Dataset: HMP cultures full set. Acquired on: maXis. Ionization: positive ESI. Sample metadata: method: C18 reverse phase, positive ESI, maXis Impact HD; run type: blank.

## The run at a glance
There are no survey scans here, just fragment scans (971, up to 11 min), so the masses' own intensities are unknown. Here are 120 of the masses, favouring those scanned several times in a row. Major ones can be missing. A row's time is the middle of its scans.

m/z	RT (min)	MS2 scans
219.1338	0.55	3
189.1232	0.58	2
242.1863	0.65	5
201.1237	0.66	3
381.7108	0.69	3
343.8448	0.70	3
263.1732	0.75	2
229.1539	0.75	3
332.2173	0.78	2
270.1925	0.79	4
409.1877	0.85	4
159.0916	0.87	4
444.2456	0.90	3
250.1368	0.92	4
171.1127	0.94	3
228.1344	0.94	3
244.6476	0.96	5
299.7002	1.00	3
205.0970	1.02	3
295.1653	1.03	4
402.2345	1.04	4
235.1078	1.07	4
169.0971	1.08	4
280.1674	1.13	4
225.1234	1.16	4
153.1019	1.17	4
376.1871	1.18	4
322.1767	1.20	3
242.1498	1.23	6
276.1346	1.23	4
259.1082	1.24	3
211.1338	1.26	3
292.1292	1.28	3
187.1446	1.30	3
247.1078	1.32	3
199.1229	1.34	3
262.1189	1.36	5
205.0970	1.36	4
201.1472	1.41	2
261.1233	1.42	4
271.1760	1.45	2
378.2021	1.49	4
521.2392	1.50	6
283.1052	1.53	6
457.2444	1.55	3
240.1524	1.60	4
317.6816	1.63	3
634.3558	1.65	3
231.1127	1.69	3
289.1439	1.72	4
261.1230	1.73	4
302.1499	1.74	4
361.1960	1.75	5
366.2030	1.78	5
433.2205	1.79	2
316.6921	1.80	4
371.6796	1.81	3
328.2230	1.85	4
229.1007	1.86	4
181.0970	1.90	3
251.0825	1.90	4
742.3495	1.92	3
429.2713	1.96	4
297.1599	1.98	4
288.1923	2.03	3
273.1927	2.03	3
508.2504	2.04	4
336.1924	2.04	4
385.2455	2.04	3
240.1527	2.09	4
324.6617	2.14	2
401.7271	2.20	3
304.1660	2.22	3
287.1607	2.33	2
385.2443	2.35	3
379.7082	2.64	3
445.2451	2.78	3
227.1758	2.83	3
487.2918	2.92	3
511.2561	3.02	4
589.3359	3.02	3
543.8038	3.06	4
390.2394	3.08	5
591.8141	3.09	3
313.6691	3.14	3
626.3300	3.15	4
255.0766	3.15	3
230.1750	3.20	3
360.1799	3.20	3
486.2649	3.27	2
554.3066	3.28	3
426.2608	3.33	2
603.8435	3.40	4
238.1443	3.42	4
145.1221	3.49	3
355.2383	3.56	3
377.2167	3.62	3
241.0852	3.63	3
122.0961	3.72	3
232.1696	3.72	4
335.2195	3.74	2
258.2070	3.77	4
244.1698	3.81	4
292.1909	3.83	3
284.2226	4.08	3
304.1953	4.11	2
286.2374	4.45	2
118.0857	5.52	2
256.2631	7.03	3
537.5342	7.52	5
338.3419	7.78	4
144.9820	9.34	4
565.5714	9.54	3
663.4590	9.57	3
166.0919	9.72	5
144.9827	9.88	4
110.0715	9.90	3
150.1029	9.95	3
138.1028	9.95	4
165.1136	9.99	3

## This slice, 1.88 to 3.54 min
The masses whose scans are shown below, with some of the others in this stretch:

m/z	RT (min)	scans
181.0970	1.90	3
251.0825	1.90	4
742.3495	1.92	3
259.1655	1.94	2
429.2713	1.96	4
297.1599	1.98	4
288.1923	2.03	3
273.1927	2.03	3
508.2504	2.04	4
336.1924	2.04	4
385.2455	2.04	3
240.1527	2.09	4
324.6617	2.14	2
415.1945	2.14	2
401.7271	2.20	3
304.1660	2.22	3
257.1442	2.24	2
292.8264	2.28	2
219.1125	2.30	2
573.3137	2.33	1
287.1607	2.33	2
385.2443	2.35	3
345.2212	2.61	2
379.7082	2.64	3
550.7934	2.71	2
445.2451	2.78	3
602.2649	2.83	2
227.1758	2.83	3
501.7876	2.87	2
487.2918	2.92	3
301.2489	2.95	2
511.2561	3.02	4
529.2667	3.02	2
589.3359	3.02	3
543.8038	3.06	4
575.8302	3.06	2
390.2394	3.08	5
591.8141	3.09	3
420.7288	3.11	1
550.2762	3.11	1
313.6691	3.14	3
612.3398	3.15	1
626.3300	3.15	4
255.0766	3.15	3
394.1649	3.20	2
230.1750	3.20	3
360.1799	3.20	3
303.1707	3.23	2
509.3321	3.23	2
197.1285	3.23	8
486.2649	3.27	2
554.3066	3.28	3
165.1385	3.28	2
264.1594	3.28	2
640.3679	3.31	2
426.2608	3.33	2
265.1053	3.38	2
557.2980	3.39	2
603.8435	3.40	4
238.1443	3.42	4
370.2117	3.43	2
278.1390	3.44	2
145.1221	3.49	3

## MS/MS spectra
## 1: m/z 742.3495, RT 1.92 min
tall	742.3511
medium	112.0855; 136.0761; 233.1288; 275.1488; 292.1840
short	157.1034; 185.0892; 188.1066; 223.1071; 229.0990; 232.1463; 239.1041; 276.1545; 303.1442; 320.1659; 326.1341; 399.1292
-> Fragment formulas: 233.1288 C13H17N2O2+, 136.0761 C8H10NO+. Ion C34H48N9O10+, likely [M+H]+ of C34H47N9O10; structure open. (p = 0.93). Class: Polypeptides.
Ranked candidates for C34H47N9O10 [M+H]+:
- NC(N)=NCCCC(N)C(=O)NC(Cc1ccc(O)cc1)C(=O)N1CCCC1C(=O)NC(CO)C(=O)NC(Cc1ccc(O)cc1)C(=O)NCC(=O)O: 0.16
- none of these: 0.84

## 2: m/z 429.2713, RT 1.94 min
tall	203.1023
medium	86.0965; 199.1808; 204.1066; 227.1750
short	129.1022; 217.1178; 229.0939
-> Ion C20H37N4O6+, likely [M+H]+ of C20H36N4O6; structure open. (p = 0.97)

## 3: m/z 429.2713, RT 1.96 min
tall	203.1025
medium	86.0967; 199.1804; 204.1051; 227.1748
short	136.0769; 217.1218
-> Assigned product ions: 203.1025 C8H15N2O4+, 199.1804 C11H23N2O+, 86.0967 C5H12N+. Ion C20H37N4O6+, likely [M+H]+ of C20H36N4O6; structure open. (p = 0.99)

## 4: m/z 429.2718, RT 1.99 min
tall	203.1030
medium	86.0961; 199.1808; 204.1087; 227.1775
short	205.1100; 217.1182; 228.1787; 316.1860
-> Assigned product ions: 217.1182 C9H17N2O4+, 203.1030 C8H15N2O4+, 199.1808 C11H23N2O+, 86.0961 C5H12N+. Ion C20H37N4O6+, likely [M+H]+ of C20H36N4O6; structure open. (p = 0.99)

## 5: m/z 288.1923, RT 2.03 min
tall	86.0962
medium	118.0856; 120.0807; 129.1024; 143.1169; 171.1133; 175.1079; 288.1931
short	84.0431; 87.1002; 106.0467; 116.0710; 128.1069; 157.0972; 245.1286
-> Ion C13H26N3O4+, likely [M+H]+ of C13H25N3O4; structure open. (p = 1.00).
Ranked candidates for C13H25N3O4 [M+H]+:
- Leu-Gly-Val, CC(C)CC(N)C(=O)NCC(=O)NC(C(=O)O)C(C)C: 0.28
- Ile-Gly-Val, CCC(C)C(N)C(=O)NCC(=O)NC(C(=O)O)C(C)C: 0.17
- none of these: 0.55

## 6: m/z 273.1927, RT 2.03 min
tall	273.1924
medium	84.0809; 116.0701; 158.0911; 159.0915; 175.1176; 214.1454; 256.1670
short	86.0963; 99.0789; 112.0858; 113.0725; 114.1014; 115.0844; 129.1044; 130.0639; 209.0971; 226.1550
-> Assigned ions: 175.1176 C6H15N4O2+, 158.0911 C6H12N3O2+, 116.0701 C5H10NO2+. Ion C12H25N4O3+, likely [M+H]+ of C12H24N4O3; structure open. (p = 0.98).
Ranked candidates for C12H24N4O3 [M+H]+:
- Arg-C6:0, CCCCCC(=O)NC(CCCNC(=N)N)C(=O)O (in silico): 0.11
- CC(C)CCC(=O)NC(CCCNC(=N)N)C(=O)O (in silico): 0.04
- none of these: 0.85

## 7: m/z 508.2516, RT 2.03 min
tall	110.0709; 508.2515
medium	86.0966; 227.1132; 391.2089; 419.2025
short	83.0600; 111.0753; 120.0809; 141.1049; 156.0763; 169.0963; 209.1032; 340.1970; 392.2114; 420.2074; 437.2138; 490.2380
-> Assigned product ions: 419.2025 C19H27N6O5+, 391.2089 C18H27N6O4+, 110.0709 C5H8N3+, 86.0966 C5H12N+. Ion C22H34N7O7+, likely [M+H]+ of C22H33N7O7; structure open. (p = 0.92). Class: Polypeptides.
Ranked candidates for C22H33N7O7 [M+H]+:
- CCC(C)C(NC(=O)CNC(=O)C1CCC(=O)N1)C(=O)NC(Cc1cnc[nH]1)C(=O)NC(C)C(=O)O (in silico): 0.21
- none of these: 0.79

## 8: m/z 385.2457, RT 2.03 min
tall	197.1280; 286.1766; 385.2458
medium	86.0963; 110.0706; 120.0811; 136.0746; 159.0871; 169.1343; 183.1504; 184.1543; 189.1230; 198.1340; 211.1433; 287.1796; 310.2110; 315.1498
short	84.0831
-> Ion C18H33N4O5+, likely [M+H]+ of C18H32N4O5; structure open. (p = 0.97).
Ranked candidates for C18H32N4O5 [M+H]+:
- CC(C)CC(NC(=O)C1CCCN1C(=O)C(N)C(C)C)C(=O)NCC(=O)O (in silico): 0.15
- CCC(C)C(NC(=O)C1CCCN1C(=O)C(N)C(C)C)C(=O)NCC(=O)O (in silico): 0.04
- none of these: 0.81

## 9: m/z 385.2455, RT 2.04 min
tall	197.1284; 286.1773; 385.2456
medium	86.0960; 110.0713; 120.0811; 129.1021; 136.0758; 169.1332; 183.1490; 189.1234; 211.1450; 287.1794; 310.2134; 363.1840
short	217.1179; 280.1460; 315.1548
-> Assigned product ions: 197.1284 C10H17N2O2+, 189.1234 C8H17N2O3+, 183.1490 C10H19N2O+, 169.1332 C9H17N2O+, 110.0713 C5H8N3+, 86.0960 C5H12N+. Ion C18H33N4O5+, likely [M+H]+ of C18H32N4O5; structure open. (p = 0.98).
Ranked candidates for C18H32N4O5 [M+H]+:
- CC(C)CC(NC(=O)C1CCCN1C(=O)C(N)C(C)C)C(=O)NCC(=O)O (in silico): 0.15
- CCC(C)C(NC(=O)C1CCCN1C(=O)C(N)C(C)C)C(=O)NCC(=O)O (in silico): 0.04
- none of these: 0.81

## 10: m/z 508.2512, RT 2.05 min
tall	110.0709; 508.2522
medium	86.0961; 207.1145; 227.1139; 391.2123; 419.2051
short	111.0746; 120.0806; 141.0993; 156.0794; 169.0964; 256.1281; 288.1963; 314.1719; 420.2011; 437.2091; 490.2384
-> Assigned product ions: 110.0709 C5H8N3+, 86.0961 C5H12N+. Ion C22H34N7O7+, likely [M+H]+ of C22H33N7O7; structure open. (p = 0.90). Class: Polypeptides.
Ranked candidates for C22H33N7O7 [M+H]+:
- CCC(C)C(NC(=O)CNC(=O)C1CCC(=O)N1)C(=O)NC(Cc1cnc[nH]1)C(=O)NC(C)C(=O)O (in silico): 0.21
- none of these: 0.79

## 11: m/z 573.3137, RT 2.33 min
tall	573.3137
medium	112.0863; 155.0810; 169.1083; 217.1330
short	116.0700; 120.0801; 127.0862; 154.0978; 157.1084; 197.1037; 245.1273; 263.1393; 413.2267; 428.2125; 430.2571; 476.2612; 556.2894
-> Assigned ions: 217.1330 C13H17N2O+, 197.1037 C8H13N4O2+, 169.1083 C7H13N4O+, 155.0810 C7H11N2O2+, 127.0862 C6H11N2O+, 112.0863 C5H10N3+. [M+H]+ of C27H40N8O6; a weak lead is NC(N)=NCCCC(N)C(=O)NCC(=O)N1CCCC1C(=O)NC(Cc1ccccc1)C(=O)N1CCCC1C(=O)O or something close to it. (p = 0.50).
Ranked candidates for C27H40N8O6 [M+H]+:
- NC(N)=NCCCC(N)C(=O)NCC(=O)N1CCCC1C(=O)NC(Cc1ccccc1)C(=O)N1CCCC1C(=O)O: 0.10
- none of these: 0.90

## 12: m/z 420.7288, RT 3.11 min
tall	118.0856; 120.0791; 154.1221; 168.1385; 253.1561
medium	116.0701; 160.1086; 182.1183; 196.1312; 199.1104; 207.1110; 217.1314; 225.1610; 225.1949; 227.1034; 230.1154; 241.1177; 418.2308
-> Fragments with one fitting formula: 168.1385 C10H18NO+, 118.0856 C5H12NO2+, 116.0701 C5H10NO2+. Formula: undetermined. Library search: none.

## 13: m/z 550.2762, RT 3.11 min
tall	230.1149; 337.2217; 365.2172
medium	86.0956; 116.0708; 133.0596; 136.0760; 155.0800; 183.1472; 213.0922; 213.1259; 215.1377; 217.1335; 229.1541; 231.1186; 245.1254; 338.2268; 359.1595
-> Fragments with one fitting formula: 136.0760 C8H10NO+, 116.0708 C5H10NO2+, 86.0956 C5H12N+. Commonly read as 136.0760 (tyrosine immonium), 86.0956 (leucine or isoleucine immonium), though other structures fit. Formula: undetermined. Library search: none.

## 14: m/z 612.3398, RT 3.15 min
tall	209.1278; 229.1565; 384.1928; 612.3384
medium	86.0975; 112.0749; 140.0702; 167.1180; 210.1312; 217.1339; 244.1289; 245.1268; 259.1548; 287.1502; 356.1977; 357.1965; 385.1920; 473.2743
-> Fragments with one fitting formula: 167.1180 C9H15N2O+. Candidate ion formulas, none certain: C32H46N5O7+ 0.11. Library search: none.

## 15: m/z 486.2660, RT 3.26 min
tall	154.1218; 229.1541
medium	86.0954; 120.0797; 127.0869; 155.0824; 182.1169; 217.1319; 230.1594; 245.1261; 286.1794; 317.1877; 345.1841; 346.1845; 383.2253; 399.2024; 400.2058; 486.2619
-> Fragments with one fitting formula: 127.0869 C6H11N2O+, 86.0954 C5H12N+. Formula: undetermined. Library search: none.

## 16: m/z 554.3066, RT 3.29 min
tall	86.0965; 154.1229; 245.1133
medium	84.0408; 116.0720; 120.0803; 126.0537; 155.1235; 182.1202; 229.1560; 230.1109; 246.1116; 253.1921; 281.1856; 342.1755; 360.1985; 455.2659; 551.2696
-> Fragments with one fitting formula: 154.1229 C9H16NO+, 86.0965 C5H12N+. Commonly read as 86.0965 (leucine or isoleucine immonium), though other structures fit. Formula: undetermined. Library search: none.

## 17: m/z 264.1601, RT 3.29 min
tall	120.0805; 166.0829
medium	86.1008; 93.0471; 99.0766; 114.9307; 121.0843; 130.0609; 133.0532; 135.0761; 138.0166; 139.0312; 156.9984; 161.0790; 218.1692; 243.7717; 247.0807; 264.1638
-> Composition C15H22NO3+; not identified further. This scan alone may not settle the call. Some main peaks are unassigned, so the spectrum may be mixed.

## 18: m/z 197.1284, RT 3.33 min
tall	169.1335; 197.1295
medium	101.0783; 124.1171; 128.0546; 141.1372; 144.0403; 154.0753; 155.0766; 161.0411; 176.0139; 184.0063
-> Losses from the precursor: CO to 169.1335. Fragments with one fitting formula: 169.1335 C9H17N2O+. Formula: undetermined. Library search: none.

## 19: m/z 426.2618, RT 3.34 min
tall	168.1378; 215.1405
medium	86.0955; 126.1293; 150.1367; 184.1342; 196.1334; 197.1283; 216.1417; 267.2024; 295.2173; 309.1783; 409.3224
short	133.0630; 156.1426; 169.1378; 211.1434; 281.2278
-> Ion C21H36N3O6+, likely [M+H]+ of C21H35N3O6; structure open. This scan alone may not settle the call. (p = 0.72)

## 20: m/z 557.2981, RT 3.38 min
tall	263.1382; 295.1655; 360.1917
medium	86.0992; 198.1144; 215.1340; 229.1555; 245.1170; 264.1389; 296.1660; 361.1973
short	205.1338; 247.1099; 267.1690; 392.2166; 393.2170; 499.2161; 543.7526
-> Assigned product ions: 360.1917 C19H26N3O4+, 295.1655 C15H23N2O4+, 263.1382 C14H19N2O3+. Ion C29H41N4O7+, likely [M+H]+ of C29H40N4O7; structure open. (p = 0.78)

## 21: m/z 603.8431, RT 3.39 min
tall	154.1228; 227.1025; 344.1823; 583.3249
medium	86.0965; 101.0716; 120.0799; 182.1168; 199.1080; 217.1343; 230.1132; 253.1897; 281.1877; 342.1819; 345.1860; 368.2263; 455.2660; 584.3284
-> Fragments with one fitting formula: 154.1228 C9H16NO+, 101.0716 C4H9N2O+, 86.0965 C5H12N+. Commonly read as 86.0965 (leucine or isoleucine immonium), though other structures fit. Formula: undetermined. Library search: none.

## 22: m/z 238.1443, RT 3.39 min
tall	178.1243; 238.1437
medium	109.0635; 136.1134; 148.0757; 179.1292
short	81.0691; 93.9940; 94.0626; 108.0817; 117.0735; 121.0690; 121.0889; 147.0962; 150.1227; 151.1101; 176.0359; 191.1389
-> Composition C13H20NO3+; not identified further. This scan alone may not settle the call.

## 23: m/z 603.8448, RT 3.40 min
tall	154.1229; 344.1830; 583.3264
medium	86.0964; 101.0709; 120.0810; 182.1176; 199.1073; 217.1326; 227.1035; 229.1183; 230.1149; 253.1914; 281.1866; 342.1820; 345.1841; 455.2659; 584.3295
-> Fragments with one fitting formula: 154.1229 C9H16NO+, 101.0709 C4H9N2O+, 86.0964 C5H12N+. Commonly read as 86.0964 (leucine or isoleucine immonium), though other structures fit. Formula: undetermined. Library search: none.

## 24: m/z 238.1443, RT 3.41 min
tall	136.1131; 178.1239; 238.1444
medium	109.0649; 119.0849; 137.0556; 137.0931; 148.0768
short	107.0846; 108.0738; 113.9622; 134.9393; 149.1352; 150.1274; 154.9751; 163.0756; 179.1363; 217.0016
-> Losses from the precursor: C2H4O2 to 178.1239. Composition C13H20NO3+; not identified further. This scan alone may not settle the call.

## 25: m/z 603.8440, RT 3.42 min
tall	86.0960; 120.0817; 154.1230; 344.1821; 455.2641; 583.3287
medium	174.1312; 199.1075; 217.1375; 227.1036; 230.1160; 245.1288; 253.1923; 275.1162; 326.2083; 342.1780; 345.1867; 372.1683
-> Fragments with one fitting formula: 154.1230 C9H16NO+, 86.0960 C5H12N+. Commonly read as 86.0960 (leucine or isoleucine immonium), though other structures fit. Formula: undetermined. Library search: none.

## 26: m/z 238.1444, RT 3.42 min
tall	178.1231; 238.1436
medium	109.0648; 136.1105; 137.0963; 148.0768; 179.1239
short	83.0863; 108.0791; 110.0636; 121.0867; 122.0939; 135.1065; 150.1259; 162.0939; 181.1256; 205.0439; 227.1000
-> Losses from the precursor: C2H4O2 to 178.1231. Ion C13H20NO3+, likely [M+H]+ of C13H19NO3; structure open. This scan alone may not settle the call. (p = 0.80)

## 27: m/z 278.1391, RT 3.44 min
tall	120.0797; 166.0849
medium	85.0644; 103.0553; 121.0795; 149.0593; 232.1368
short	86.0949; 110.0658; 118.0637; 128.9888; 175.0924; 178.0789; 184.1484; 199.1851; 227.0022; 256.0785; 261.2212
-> Ion C15H20NO4+, likely [M+H]+ of C15H19NO4; structure open. This scan alone may not settle the call. (p = 0.92)

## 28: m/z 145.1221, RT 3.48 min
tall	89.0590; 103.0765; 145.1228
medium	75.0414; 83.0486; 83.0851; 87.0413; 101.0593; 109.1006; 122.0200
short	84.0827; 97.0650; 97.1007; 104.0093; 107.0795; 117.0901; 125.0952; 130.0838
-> Fragment formulas: 101.0593 C5H9O2+, 83.0851 C6H11+, 83.0486 C5H7O+. Ion C8H17O2+, likely [M+H]+ of C8H16O2; structure open. (p = 0.97). Class: Fatty Acyls.
Ranked candidates for C8H16O2 [M+H]+:
- octanoate, CCCCCCCC(=O)O: 0.23
- 6-Methylheptanoic acid, CC(C)CCCCC(=O)O: 0.05
- Methyl heptanoate, CCCCCCC(=O)OC: 0.04
- none of these: 0.68

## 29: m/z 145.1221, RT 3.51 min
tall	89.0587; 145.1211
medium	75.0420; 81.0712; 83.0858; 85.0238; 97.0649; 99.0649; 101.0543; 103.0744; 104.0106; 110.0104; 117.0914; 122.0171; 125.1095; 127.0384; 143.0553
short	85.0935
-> Peaks explained: 103.0744 C5H11O2+, 83.0858 C6H11+. Ion C8H17O2+, likely [M+H]+ of C8H16O2; structure open. (p = 0.91).
Ranked candidates for C8H16O2 [M+H]+:
- octanoate, CCCCCCCC(=O)O: 0.36
- Hexyl acetate, CCCCCCOC(C)=O: 0.17
- Methyl heptanoate, CCCCCCC(=O)OC: 0.12
- none of these: 0.35

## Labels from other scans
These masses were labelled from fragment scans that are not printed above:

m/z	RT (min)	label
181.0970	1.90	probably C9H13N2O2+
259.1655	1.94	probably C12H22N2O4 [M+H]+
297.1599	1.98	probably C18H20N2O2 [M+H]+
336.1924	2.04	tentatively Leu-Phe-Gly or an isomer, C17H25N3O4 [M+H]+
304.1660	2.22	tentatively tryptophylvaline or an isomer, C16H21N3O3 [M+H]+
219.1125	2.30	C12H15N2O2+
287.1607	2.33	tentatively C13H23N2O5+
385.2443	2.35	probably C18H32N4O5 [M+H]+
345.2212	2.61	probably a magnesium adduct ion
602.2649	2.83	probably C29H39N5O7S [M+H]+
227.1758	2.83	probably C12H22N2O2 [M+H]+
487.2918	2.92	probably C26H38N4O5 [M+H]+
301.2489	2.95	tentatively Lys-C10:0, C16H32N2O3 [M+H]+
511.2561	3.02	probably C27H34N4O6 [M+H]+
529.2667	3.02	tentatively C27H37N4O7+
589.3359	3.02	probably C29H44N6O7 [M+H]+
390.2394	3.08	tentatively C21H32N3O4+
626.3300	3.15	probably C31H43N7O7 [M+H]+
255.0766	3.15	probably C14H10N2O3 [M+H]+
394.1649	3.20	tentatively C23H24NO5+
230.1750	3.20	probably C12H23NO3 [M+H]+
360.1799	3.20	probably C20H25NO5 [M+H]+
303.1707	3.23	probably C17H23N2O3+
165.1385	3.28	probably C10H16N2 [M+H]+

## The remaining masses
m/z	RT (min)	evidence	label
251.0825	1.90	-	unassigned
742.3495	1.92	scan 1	probably C34H47N9O10 [M+H]+
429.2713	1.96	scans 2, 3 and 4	probably C20H36N4O6 [M+H]+
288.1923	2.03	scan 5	probably C13H25N3O4 [M+H]+
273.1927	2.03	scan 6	probably C12H24N4O3 [M+H]+
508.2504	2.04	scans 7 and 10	probably C22H33N7O7 [M+H]+
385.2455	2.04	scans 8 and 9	probably C18H32N4O5 [M+H]+
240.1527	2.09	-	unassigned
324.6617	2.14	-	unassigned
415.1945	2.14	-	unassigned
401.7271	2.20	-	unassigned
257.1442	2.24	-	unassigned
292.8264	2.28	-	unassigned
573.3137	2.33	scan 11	tentatively NC(N)=NCCCC(N)C(=O)NCC(=O)N1CCCC1C(=O)NC(Cc1ccccc1)C(=O)N1CCCC1C(=O)O or an isomer, C27H40N8O6 [M+H]+
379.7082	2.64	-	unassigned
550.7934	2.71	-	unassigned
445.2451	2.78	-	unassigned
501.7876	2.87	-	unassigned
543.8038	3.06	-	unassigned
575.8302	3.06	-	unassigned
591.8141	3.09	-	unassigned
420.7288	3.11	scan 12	unassigned
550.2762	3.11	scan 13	unassigned
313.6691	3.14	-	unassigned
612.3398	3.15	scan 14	unassigned
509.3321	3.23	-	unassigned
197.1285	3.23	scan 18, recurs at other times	unassigned (perhaps background, or a peak's tail)
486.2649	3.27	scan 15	unassigned
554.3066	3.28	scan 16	unassigned
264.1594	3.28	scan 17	probably C15H22NO3+ (the spectrum may be mixed)
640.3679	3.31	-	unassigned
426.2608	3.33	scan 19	probably C21H35N3O6 [M+H]+
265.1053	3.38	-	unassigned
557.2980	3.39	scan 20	probably C29H40N4O7 [M+H]+
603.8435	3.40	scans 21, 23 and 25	unassigned
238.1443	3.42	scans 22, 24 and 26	probably C13H19NO3 [M+H]+
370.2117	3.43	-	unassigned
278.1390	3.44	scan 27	probably C15H19NO4 [M+H]+
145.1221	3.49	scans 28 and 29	probably C8H16O2 [M+H]+